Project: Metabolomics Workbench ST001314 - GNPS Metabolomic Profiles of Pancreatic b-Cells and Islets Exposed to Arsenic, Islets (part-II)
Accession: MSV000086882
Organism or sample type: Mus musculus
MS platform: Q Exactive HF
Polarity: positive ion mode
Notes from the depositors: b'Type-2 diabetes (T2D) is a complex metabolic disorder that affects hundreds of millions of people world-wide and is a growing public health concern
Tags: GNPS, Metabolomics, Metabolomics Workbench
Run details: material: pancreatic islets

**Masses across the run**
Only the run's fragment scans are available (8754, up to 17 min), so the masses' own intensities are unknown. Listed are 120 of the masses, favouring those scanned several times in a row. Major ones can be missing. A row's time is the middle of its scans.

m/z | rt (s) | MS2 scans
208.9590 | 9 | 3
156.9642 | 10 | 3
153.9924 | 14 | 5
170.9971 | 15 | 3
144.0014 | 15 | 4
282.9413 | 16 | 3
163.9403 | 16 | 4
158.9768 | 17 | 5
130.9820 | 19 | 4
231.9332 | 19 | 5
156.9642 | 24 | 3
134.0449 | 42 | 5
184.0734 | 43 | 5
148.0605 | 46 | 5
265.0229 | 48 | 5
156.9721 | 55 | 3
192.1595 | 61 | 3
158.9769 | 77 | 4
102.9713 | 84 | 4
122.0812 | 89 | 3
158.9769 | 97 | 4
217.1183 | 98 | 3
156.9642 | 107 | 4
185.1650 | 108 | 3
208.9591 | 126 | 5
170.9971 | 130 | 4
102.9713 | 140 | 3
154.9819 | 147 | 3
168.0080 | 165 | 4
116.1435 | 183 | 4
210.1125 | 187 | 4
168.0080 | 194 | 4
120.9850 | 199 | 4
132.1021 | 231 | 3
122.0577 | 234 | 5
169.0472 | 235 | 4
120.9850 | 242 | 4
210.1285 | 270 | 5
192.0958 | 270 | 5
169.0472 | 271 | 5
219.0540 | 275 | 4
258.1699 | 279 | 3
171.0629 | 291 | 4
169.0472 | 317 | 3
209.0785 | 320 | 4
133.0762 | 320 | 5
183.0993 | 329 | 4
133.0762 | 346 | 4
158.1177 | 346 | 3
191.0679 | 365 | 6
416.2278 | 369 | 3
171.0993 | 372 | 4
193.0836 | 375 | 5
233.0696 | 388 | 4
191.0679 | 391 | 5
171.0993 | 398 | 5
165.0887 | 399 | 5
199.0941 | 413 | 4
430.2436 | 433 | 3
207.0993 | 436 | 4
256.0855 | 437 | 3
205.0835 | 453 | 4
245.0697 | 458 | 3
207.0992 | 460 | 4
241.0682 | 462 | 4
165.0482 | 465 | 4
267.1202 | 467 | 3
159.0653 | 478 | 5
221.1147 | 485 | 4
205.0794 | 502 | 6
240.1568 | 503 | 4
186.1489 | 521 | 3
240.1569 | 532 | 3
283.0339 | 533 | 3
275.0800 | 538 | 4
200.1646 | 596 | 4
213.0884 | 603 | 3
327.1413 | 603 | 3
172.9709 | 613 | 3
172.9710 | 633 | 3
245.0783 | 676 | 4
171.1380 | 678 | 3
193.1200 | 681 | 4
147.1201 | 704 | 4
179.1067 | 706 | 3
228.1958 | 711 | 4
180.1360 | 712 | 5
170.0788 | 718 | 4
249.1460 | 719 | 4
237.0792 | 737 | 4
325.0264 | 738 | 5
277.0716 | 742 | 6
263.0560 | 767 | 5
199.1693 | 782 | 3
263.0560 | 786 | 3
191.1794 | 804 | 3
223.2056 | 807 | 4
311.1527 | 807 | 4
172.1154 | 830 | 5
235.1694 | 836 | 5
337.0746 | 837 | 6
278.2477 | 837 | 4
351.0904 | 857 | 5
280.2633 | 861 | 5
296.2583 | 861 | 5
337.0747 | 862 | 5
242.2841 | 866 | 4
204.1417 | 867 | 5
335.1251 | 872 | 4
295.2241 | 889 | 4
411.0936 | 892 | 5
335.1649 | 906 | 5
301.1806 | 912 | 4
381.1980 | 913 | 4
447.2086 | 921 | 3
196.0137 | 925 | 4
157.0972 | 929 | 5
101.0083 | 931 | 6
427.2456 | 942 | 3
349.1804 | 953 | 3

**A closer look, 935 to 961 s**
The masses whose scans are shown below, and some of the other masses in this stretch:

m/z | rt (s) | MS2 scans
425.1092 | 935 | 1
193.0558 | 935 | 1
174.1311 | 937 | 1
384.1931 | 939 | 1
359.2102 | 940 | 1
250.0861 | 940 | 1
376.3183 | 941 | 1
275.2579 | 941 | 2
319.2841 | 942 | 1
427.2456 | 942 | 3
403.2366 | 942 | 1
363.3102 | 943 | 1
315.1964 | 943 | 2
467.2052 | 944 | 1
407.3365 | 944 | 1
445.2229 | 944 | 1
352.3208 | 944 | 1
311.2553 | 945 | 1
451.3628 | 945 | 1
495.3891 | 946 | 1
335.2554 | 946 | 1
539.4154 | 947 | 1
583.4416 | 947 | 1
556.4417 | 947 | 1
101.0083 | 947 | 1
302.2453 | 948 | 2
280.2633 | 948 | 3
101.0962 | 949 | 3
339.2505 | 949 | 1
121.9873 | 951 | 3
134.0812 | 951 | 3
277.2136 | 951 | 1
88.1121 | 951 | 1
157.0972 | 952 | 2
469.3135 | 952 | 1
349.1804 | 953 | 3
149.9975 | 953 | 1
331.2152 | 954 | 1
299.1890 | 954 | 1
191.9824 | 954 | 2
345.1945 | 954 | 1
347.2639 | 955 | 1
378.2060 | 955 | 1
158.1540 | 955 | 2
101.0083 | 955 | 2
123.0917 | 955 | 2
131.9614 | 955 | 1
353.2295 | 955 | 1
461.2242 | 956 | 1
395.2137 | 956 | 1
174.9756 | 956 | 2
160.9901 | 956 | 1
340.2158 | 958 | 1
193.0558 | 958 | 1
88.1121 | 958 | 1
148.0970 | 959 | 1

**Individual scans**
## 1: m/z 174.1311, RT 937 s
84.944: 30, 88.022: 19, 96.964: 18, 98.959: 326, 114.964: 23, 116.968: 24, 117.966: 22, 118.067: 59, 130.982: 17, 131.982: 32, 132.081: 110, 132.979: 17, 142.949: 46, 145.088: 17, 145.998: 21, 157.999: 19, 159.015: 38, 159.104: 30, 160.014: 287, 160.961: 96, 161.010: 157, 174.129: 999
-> Mass differences fit C4H8 to 118.067.

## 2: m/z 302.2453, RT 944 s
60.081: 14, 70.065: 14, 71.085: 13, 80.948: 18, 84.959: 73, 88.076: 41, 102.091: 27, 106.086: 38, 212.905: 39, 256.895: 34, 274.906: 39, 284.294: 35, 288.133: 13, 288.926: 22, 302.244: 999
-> The ion is C18H33NNaO+. This ion alone may not settle the call.

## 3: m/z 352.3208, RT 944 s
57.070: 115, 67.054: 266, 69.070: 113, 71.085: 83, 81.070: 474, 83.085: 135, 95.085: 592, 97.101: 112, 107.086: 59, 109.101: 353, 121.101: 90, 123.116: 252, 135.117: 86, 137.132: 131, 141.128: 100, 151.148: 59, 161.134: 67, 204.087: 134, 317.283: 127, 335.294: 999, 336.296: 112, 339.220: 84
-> A weak lead: FA 22:3, C22H38O2, [M+NH4]+.
Assigned peaks:
- 335.294: C22H39O2+ (NH3 lost)
- 317.283: C22H37O+ (H2O + NH3 lost)
- 151.148: C11H19+
- 141.128: C9H17O+
- 137.132: C10H17+
- 135.117: C10H15+
- 123.116: C9H15+
- 121.101: C9H13+
- 109.101: C8H13+
- 107.086: C8H11+
- 97.101: C7H13+
- 95.085: C7H11+
- 83.085: C6H11+
- 81.070: C6H9+
- 71.085: C5H11+
- 69.070: C5H9+
- 67.054: C5H7+
- 57.070: C4H9+

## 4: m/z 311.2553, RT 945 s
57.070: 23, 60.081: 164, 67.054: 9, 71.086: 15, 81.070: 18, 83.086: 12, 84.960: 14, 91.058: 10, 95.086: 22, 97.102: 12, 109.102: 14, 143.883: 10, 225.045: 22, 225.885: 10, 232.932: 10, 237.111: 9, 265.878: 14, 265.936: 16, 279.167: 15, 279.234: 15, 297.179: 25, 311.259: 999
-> Unassigned.

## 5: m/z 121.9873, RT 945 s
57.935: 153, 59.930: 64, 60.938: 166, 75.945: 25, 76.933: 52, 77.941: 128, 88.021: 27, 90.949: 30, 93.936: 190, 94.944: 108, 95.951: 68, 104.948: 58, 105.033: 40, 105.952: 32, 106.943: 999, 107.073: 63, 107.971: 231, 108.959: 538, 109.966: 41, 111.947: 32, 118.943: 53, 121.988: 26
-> Likely inorganic or metal-containing ion.

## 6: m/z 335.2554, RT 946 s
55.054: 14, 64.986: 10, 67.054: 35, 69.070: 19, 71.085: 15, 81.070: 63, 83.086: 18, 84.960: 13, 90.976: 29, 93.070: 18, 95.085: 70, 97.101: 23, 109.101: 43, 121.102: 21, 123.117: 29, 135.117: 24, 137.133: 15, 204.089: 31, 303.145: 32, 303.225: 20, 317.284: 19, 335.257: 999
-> Ion formula probably C19H36NaO3+.
Assigned peaks:
- 335.257: C19H36NaO3+ (precursor)
- 137.133: C10H17+
- 135.117: C10H15+
- 123.117: C9H15+
- 121.102: C9H13+
- 109.101: C8H13+
- 97.101: C7H13+
- 95.085: C7H11+
- 93.070: C7H9+
- 83.086: C6H11+
- 81.070: C6H9+
- 71.085: C5H11+
- 69.070: C5H9+
- 67.054: C5H7+
- 55.054: C4H7+

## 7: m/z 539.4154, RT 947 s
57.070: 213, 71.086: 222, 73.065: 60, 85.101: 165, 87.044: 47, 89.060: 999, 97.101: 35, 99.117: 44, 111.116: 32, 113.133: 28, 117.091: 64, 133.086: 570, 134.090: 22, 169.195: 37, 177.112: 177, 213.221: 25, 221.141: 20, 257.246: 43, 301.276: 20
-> [M+H]+ of C28H58O9; probably Octaethylene glycol monododecyl ether, CCCCCCCCCCCCOCCOCCOCCOCCOCCOCCOCCOCCO or a near isomer. Likely class: Organooxygen compounds.
Assigned peaks:
- 177.112: C8H17O4+
- 133.086: C6H13O3+
- 117.091: C6H13O2+
- 99.117: C7H15+
- 89.060: C4H9O2+
- 87.044: C4H7O2+
- 85.101: C6H13+
- 73.065: C4H9O+
- 71.086: C5H11+
- 57.070: C4H9+

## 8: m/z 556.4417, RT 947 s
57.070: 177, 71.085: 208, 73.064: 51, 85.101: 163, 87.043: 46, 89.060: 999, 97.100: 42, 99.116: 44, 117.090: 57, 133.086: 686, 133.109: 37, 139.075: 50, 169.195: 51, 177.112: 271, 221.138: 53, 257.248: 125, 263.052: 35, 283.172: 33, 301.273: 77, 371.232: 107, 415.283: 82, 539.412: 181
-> Comes out with scan 7, and together they fit one molecule, C28H58O9, as [M+H]+ there and [M+NH4]+ here. Tentatively Octaethylene glycol monododecyl ether, CCCCCCCCCCCCOCCOCCOCCOCCOCCOCCOCCOCCO or a related isomer (C28H58O9, [M+NH4]+). Likely class: Organooxygen compounds.
Assigned peaks:
- 301.273: C18H37O3+
- 257.248: C16H33O2+
- 221.138: C10H21O5+
- 177.112: C8H17O4+
- 169.195: C12H25+
- 139.075: C8H11O2+
- 133.086: C6H13O3+
- 117.090: C6H13O2+
- 99.116: C7H15+
- 97.100: C7H13+
- 89.060: C4H9O2+
- 87.043: C4H7O2+
- 85.101: C6H13+
- 73.064: C4H9O+
- 71.085: C5H11+
- 57.070: C4H9+

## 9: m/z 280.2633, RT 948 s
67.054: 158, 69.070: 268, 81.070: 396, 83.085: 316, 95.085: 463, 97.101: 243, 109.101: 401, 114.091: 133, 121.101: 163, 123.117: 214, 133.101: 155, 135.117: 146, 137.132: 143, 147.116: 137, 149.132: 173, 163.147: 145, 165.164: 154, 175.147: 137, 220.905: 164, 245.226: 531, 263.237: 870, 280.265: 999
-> A weak lead: FA 18:2 amide, C18H33NO, [M+H]+.
Assigned peaks:
- 280.265: C18H34NO+ (precursor)
- 263.237: C18H31O+ (NH3 lost)
- 245.226: C18H29+ (H2O + NH3 lost)
- 165.164: C12H21+
- 163.147: C12H19+
- 149.132: C11H17+
- 147.116: C11H15+
- 137.132: C10H17+
- 135.117: C10H15+
- 133.101: C10H13+
- 123.117: C9H15+
- 121.101: C9H13+
- 114.091: C6H12NO+
- 109.101: C8H13+
- 97.101: C7H13+
- 95.085: C7H11+
- 83.085: C6H11+
- 81.070: C6H9+
- 69.070: C5H9+
- 67.054: C5H7+

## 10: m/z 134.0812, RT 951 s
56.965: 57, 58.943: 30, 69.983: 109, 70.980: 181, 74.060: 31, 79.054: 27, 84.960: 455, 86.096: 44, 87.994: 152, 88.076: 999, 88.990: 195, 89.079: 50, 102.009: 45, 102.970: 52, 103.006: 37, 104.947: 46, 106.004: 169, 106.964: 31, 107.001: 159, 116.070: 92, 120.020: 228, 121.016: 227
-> Ion C5H12NO3+, likely [M+H]+ of C5H11NO3; structure open. Much of the strong signal is not assigned to this ion.

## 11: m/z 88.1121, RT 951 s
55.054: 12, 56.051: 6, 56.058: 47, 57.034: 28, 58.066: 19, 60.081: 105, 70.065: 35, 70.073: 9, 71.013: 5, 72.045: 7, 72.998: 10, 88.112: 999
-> Ion C5H14N+, likely [M+H]+ of C5H13N; structure open. Likely class: Organonitrogen compounds.
Structure candidates for C5H13N [M+H]+, most likely first:
- 19% N-ethylpropan-1-amine, CCCNCC
- 10% N,N-Diethylmethylamine, CCN(C)CC
- 4% N-ethylpropan-2-amine, CCNC(C)C
- 4% Isoamylamine, CC(C)CCN
- 4% Pentylamine, CCCCCN
- 59% none of these
Assigned peaks:
- 88.112: C5H14N+ (precursor)
- 60.081: C3H10N+ (C2H4 lost)
- 58.066: C3H8N+ (C2H6 lost)

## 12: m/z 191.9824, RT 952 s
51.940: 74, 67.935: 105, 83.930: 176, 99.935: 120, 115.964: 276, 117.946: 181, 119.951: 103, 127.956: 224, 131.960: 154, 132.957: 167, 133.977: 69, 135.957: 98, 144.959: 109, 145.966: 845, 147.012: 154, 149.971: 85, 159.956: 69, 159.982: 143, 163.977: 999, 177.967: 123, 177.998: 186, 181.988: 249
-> Likely inorganic or metal-containing ion.

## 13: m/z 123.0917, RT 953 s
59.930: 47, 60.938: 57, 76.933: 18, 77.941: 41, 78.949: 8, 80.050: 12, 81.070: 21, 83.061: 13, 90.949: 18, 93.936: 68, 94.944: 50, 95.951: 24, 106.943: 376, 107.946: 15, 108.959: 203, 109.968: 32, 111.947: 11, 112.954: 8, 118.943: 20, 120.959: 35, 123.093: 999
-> Ion formula probably C7H11N2+. This spectrum alone may not be enough to confirm it.

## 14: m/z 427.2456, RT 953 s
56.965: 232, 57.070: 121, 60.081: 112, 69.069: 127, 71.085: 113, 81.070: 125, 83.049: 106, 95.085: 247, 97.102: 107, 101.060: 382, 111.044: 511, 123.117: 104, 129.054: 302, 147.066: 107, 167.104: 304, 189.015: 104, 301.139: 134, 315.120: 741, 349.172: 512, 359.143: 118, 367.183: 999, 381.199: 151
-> Ion formula probably C24H36NaO5+. This spectrum alone may not be enough to confirm it.
Structure candidates for C24H36O5 [M+Na]+, most likely first:
- 7% CCCCC(CC)COC(=O)c1ccccc1C(=O)OCC(CC)CCC(C)=O (in silico)
- 6% 2-O-octanoyl 1-O-octyl benzene-1,2-dicarboxylate, CCCCCCCCOC(=O)c1ccccc1C(=O)OC(=O)CCCCCCC
- 87% none of these
Assigned peaks:
- 315.120: C16H20NaO5+
- 189.015: C8H6NaO4+
- 167.104: C8H16NaO2+
- 147.066: C6H11O4+
- 129.054: C6H9O3+
- 123.117: C9H15+
- 111.044: C6H7O2+
- 101.060: C5H9O2+
- 97.102: C7H13+
- 95.085: C7H11+
- 83.049: C5H7O+
- 81.070: C6H9+
- 71.085: C5H11+
- 69.069: C5H9+
- 57.070: C4H9+

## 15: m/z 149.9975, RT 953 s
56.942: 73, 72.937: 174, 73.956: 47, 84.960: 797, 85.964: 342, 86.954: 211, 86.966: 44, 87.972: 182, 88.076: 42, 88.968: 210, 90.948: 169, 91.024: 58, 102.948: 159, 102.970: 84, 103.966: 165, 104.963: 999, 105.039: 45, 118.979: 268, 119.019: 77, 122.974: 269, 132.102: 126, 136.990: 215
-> Likely inorganic or metal-containing ion.

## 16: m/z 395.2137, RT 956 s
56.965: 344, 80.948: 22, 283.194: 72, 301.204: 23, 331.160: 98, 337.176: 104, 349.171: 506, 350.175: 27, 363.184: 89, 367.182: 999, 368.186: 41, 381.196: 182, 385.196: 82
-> Mass differences fit C2H4 to 367.182, C2H6O to 349.171.

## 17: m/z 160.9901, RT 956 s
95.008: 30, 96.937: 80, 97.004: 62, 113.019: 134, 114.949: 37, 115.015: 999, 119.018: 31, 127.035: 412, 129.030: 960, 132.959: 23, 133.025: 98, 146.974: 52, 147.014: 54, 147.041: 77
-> Probably not a sample metabolite as such: magnesium adduct ion, MgC7H5OS+.

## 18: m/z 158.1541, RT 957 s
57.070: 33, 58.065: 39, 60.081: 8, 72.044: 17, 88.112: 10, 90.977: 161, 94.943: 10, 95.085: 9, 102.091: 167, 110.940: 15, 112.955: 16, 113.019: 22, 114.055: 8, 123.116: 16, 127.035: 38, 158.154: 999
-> Ion formula probably C9H20NO+.
Assigned peaks:
- 158.154: C9H20NO+ (precursor)
- 123.116: C9H15+ (H2O + NH3 lost)
- 102.091: C5H12NO+ (C4H8 lost)
- 95.085: C7H11+
- 88.112: C5H14N+ (C4H6O lost)
- 72.044: C3H6NO+ (C6H14 lost)
- 60.081: C3H10N+ (C6H10O lost)
- 58.065: C3H8N+
- 57.070: C4H9+

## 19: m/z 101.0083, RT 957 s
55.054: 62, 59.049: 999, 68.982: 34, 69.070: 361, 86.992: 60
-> No annotation.

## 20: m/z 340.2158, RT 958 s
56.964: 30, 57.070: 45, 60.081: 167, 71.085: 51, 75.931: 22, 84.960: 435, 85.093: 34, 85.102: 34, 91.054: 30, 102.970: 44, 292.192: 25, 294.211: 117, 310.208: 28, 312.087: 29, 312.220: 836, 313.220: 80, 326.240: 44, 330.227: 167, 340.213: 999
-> Mass differences fit CO to 312.220, CH2O2 to 294.211.

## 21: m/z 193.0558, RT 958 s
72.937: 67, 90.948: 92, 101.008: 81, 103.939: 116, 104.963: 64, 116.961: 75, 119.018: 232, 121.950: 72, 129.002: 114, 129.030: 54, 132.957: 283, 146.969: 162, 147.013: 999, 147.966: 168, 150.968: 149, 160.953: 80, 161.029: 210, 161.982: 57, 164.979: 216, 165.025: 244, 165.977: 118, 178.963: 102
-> Mass differences fit C2H4 to 165.025, CH4O to 161.029, C2H6O to 147.013.

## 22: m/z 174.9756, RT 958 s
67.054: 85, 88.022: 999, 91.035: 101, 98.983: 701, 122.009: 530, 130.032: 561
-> Likely inorganic or metal-containing ion. A better scan would help confirm this.

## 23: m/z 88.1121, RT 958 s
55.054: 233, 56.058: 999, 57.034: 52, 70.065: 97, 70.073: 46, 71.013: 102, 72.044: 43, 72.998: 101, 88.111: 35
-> Ion formula probably C5H14N+.

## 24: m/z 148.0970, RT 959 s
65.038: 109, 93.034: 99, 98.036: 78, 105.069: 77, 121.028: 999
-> The ion is C6H14NO3+. Much of the strong signal is not assigned to this ion.

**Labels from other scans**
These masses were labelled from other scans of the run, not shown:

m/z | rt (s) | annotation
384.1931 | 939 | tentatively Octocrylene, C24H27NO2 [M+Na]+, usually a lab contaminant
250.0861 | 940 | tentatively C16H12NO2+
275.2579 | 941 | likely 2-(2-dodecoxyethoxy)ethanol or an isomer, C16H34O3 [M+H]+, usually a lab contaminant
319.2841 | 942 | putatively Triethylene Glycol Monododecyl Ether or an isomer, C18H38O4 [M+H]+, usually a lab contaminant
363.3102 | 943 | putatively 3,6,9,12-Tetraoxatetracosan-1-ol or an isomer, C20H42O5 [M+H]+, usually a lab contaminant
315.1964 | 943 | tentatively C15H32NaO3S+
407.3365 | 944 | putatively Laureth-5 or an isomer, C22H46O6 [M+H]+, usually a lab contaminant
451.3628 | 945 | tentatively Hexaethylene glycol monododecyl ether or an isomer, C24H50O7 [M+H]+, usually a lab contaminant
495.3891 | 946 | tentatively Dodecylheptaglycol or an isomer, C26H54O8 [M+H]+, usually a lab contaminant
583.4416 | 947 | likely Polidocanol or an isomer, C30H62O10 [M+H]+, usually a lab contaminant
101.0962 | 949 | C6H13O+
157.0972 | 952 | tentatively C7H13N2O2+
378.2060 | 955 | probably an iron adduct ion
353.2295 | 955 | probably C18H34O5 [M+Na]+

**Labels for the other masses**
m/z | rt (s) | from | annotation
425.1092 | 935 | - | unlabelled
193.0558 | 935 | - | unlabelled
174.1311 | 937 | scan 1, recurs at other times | unlabelled (perhaps background, or a peak's tail)
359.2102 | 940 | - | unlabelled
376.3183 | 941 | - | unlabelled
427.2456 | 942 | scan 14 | tentatively C24H36NaO5+
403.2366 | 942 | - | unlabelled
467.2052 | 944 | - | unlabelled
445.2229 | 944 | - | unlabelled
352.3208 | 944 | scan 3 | tentatively FA 22:3, C22H38O2 [M+NH4]+
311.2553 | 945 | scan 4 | unlabelled
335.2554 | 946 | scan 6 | tentatively C19H36NaO3+
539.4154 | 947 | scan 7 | likely Octaethylene glycol monododecyl ether or an isomer, C28H58O9 [M+H]+, usually a lab contaminant
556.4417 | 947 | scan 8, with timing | probably [M+NH4]+ of the molecule that gives 539.4154 (likely Octaethylene glycol monododecyl ether or an isomer), usually a lab contaminant
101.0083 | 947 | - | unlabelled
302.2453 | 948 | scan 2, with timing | probably [M+Na]+ of the molecule that gives 280.2633 (tentatively FA 18:2 amide)
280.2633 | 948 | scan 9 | tentatively FA 18:2 amide, C18H33NO [M+H]+
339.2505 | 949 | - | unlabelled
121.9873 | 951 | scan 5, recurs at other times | probably an inorganic or metal-containing ion (perhaps background, or a peak's tail)
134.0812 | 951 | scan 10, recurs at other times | probably C5H11NO3 [M+H]+ (the spectrum may be mixed) (perhaps background, or a peak's tail)
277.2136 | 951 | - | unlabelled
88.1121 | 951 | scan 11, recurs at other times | probably C5H13N [M+H]+ (perhaps background, or a peak's tail)
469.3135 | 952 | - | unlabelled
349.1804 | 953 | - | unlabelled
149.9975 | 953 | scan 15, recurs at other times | probably an inorganic or metal-containing ion (perhaps background, or a peak's tail)
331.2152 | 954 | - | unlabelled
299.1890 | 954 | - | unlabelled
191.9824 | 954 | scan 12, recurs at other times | probably an inorganic or metal-containing ion (perhaps background, or a peak's tail)
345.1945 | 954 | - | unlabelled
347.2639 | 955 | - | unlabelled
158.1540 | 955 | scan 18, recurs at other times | tentatively C9H20NO+ (perhaps background, or a peak's tail)
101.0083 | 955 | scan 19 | unlabelled
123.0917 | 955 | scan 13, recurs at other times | tentatively C7H11N2+ (perhaps background, or a peak's tail)
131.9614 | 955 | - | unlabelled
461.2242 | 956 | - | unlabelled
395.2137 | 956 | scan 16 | unlabelled
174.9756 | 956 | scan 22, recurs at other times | probably an inorganic or metal-containing ion (perhaps background, or a peak's tail)
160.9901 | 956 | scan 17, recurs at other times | probably a magnesium adduct ion (perhaps background, or a peak's tail)
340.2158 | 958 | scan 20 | unlabelled
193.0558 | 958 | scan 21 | unlabelled
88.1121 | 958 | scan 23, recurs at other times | tentatively C5H14N+ (perhaps background, or a peak's tail)
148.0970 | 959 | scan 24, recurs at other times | probably C6H14NO3+ (the spectrum may be mixed) (perhaps background, or a peak's tail)

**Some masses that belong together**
- At 947 s, 2 masses probably come from one molecule, likely Octaethylene glycol monododecyl ether or an isomer (C28H58O9), usually a lab contaminant: 539.4154 [M+H]+ and 556.4417 [M+NH4]+.
- At 948 s, 2 masses probably come from one molecule, tentatively FA 18:2 amide (C18H33NO): 280.2633 [M+H]+ and 302.2453 [M+Na]+.